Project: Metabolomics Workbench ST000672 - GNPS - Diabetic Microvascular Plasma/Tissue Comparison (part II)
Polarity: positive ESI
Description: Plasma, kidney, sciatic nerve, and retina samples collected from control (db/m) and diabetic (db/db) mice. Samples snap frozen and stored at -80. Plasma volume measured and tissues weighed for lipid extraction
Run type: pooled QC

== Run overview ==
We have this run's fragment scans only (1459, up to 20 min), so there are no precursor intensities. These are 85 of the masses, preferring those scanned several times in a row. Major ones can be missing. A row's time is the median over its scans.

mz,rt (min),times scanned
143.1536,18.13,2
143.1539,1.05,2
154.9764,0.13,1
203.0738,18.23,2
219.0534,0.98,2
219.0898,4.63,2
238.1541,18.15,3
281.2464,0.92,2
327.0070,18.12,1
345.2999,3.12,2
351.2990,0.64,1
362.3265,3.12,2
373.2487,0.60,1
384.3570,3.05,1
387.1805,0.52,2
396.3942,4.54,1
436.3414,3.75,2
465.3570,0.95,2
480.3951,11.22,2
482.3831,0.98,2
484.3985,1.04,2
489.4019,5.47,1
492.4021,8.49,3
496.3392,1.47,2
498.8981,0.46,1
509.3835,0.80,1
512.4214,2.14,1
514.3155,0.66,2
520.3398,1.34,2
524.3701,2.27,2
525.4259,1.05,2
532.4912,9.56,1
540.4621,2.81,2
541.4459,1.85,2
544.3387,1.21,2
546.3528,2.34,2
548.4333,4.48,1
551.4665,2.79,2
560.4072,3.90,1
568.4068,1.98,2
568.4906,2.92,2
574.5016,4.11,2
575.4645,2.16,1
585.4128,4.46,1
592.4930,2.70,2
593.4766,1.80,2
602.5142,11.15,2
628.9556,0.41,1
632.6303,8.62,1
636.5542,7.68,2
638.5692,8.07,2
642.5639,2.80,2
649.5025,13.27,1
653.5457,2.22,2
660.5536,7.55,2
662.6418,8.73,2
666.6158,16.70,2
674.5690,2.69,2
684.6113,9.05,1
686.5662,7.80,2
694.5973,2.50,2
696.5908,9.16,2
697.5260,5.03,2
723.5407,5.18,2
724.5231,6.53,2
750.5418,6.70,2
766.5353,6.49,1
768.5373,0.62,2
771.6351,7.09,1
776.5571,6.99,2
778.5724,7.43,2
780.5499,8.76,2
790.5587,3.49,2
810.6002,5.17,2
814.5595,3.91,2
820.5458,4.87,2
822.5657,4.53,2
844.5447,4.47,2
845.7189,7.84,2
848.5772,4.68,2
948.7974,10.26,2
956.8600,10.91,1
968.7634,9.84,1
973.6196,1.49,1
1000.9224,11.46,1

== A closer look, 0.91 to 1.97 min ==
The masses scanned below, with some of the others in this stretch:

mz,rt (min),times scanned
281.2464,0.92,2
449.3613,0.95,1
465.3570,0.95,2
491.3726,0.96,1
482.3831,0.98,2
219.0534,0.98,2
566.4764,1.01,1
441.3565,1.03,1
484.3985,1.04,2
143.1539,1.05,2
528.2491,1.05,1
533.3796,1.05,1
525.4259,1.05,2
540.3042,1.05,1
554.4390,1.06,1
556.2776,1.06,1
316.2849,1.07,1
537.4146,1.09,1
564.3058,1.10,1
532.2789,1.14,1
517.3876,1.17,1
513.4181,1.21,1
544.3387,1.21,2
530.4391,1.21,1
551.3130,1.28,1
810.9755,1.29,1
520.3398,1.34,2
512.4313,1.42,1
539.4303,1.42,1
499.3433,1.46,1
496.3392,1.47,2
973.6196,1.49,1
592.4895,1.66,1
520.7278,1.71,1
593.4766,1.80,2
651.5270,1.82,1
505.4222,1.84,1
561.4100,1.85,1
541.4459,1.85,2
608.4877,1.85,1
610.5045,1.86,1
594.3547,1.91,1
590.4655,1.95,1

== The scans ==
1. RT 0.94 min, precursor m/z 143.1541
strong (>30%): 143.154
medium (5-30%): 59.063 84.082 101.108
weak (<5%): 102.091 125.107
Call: Ion C8H19N2+, likely [M+H]+ of C8H18N2; structure open. Likely class: Organonitrogen compounds.
Peaks:
  143.154 C8H19N2+ precursor
  101.108 C5H13N2+ (C3H6 lost)
  84.082 C5H10N+ (C3H9N lost)
Candidates for C8H18N2 [M+H]+, with the chance of each:
  N,N'-di(propan-2-yl)ethene-1,2-diamine, CC(C)NC=CNC(C)C: 0.06
  N,N'-di(propan-2-yl)ethanimidamide, CC(=NC(C)C)NC(C)C: 0.06
  not listed: 0.88

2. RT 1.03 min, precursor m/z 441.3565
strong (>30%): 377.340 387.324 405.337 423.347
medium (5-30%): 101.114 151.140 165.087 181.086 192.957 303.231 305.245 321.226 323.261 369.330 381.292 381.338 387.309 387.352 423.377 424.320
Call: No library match. Formula: undetermined. Mass differences fit H2O to 423.347, 2 H2O to 405.337, C2H4O2 to 381.338.

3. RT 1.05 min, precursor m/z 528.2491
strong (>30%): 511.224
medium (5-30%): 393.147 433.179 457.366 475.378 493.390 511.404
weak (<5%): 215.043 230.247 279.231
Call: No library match. Ranked ion formulas (unconfirmed): C26H39N3NaO5S+ 0.12. Mass differences fit NH3 to 511.224.

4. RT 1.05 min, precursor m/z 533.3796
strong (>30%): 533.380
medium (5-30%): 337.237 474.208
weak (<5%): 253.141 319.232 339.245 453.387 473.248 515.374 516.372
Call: Tentative composition C30H54NaO6+.

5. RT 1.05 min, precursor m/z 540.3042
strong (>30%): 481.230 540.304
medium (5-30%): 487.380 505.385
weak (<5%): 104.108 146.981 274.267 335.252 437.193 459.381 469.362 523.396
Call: Composition C26H48NNaO7P+; not identified further. This ion alone may not settle the call.

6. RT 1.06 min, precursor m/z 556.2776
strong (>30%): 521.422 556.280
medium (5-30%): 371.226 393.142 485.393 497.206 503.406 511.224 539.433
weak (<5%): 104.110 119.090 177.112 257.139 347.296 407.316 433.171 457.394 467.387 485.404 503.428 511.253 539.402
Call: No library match. Formula: undetermined. Mass differences fit C2H7N to 511.224, C3H9N to 497.206.

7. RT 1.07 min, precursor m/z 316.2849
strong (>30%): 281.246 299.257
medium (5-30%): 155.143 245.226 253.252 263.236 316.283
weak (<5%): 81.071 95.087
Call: Composition C18H38NO3+; not identified further. A better scan would help confirm this.

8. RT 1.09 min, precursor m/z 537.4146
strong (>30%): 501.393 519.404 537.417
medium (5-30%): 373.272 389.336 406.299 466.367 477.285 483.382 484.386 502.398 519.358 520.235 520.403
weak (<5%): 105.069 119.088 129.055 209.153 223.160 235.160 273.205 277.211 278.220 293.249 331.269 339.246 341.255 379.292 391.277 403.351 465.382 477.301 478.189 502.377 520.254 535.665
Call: Tentative composition C32H57O6+.
Peaks:
  537.417 C32H57O6+ precursor
  519.404 C32H55O5+ (H2O lost)
  501.393 C32H53O4+ (2 H2O lost)
  483.382 C32H51O3+ (3 H2O lost)
  466.367 C28H50O5+•
  293.249 C19H33O2+
  273.205 C15H29O4+
  209.153 C13H21O2+
  129.055 C6H9O3+
  105.069 C8H9+

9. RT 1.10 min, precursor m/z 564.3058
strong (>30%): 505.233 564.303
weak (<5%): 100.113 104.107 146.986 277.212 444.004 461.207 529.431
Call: Tentatively the lipid LPC 20:5 (C28H48NO7P, [M+Na]+).
Peaks:
  564.303 C28H48NNaO7P+ precursor
  505.233 C25H39NaO7P+ (C3H9N lost)
  461.207 C23H35NaO6P+
  104.107 C5H14NO+
  100.113 C6H14N+

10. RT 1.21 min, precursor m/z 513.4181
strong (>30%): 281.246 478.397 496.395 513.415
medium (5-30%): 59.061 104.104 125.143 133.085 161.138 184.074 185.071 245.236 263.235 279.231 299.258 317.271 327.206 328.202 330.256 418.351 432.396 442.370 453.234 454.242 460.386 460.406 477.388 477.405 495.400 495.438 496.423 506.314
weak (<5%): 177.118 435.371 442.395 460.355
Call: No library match. Formula: undetermined. Mass differences fit NH3 to 496.395. By mass alone: 59.061 C2H7N2+.

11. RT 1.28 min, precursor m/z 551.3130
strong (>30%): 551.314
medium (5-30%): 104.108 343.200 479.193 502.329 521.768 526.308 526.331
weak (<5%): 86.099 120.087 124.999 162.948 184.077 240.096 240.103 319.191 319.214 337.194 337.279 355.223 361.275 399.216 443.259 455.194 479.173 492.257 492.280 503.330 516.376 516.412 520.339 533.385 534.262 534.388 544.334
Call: Tentative composition C30H48O7P+. This ion alone may not settle the call.

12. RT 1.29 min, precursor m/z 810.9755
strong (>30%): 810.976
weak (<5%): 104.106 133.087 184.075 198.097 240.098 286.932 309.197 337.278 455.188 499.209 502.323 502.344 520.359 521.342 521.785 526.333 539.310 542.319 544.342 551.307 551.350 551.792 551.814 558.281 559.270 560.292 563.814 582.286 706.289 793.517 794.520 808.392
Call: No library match. Formula: undetermined. By mass alone: 133.087 C6H13O3+, 104.106 C5H14NO+. Commonly read as 133.087 (polyethylene glycol unit), 104.106 (choline), though other structures fit.

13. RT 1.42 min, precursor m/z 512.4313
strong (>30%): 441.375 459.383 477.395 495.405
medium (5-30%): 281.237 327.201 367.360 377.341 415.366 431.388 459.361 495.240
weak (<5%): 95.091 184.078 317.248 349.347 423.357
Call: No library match. Ranked ion formulas (unconfirmed): C30H58NO5+ 0.76. Top candidate: [M+NH4]+ of C30H54O5. Assuming C30H58NO5+: peaks explained: 495.405 C30H55O5+, 477.395 C30H53O4+, 459.383 C30H51O3+, 441.375 C30H49O2+, 431.388 C29H51O2+, 377.341 C25H45O2+, 349.347 C24H45O+. Mass differences fit H2O + NH3 to 477.395.

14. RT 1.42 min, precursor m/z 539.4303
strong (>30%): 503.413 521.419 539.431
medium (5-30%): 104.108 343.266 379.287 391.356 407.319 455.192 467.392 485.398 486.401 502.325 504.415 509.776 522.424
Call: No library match. Formula: undetermined. Mass differences fit 2 H2O to 503.413. By mass alone: 104.108 C5H14NO+.

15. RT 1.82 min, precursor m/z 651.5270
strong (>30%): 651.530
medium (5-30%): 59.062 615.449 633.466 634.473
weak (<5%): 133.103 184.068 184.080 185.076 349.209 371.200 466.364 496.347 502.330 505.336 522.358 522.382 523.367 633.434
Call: Tentative composition C38H71N2O6+. This ion alone may not settle the call.

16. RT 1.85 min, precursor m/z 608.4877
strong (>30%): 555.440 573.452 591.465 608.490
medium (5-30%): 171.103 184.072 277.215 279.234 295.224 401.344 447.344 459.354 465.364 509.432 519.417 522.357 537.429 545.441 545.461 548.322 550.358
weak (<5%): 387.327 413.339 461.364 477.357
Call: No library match. Formula: undetermined. Mass differences fit NH3 to 591.465, H2O + NH3 to 573.452.

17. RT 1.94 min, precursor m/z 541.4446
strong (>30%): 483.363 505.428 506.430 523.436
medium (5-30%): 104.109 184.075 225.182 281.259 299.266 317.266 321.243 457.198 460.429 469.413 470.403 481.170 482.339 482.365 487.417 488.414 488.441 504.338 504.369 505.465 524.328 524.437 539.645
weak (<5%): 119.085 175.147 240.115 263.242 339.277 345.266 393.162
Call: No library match. Formula: undetermined. Mass differences fit H2O to 523.436, 2 H2O to 505.428, 3 H2O to 487.417.

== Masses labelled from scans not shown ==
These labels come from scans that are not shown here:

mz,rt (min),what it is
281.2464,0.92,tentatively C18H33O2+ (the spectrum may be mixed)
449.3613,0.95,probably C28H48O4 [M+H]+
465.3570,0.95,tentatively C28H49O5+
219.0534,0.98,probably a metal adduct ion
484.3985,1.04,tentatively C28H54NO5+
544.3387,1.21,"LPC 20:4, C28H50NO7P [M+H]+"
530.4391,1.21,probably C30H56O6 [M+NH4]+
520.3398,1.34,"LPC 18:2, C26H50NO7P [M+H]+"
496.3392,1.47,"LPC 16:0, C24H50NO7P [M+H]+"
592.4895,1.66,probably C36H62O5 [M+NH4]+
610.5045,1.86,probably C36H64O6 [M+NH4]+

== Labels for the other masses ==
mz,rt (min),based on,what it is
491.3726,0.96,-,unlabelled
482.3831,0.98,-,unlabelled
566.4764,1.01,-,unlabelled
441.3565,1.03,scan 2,unlabelled
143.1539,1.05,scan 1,probably C8H18N2 [M+H]+
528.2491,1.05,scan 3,unlabelled
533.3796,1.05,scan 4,tentatively C30H54NaO6+
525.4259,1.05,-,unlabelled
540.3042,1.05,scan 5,probably C26H48NNaO7P+
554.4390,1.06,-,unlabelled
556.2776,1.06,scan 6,unlabelled
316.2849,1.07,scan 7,probably C18H38NO3+
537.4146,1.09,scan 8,tentatively C32H57O6+
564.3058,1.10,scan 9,"tentatively LPC 20:5, C28H48NO7P [M+Na]+"
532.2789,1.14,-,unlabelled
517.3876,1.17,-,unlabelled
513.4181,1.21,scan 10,unlabelled
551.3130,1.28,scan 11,tentatively C30H48O7P+
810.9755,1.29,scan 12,unlabelled
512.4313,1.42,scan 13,unlabelled
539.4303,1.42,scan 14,unlabelled
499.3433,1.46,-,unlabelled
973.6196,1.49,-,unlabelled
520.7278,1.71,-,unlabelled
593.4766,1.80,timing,probably [M+H]+ of the molecule that gives 610.5045 (C36H64O6)
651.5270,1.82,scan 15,tentatively C38H71N2O6+
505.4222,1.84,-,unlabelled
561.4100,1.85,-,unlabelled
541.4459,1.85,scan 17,unlabelled
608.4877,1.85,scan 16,unlabelled
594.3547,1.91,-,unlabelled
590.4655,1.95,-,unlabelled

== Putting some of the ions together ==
- At 1.86 min, 2 masses probably come from one molecule, C36H64O6: 610.5045 [M+NH4]+ and 593.4766 [M+H]+.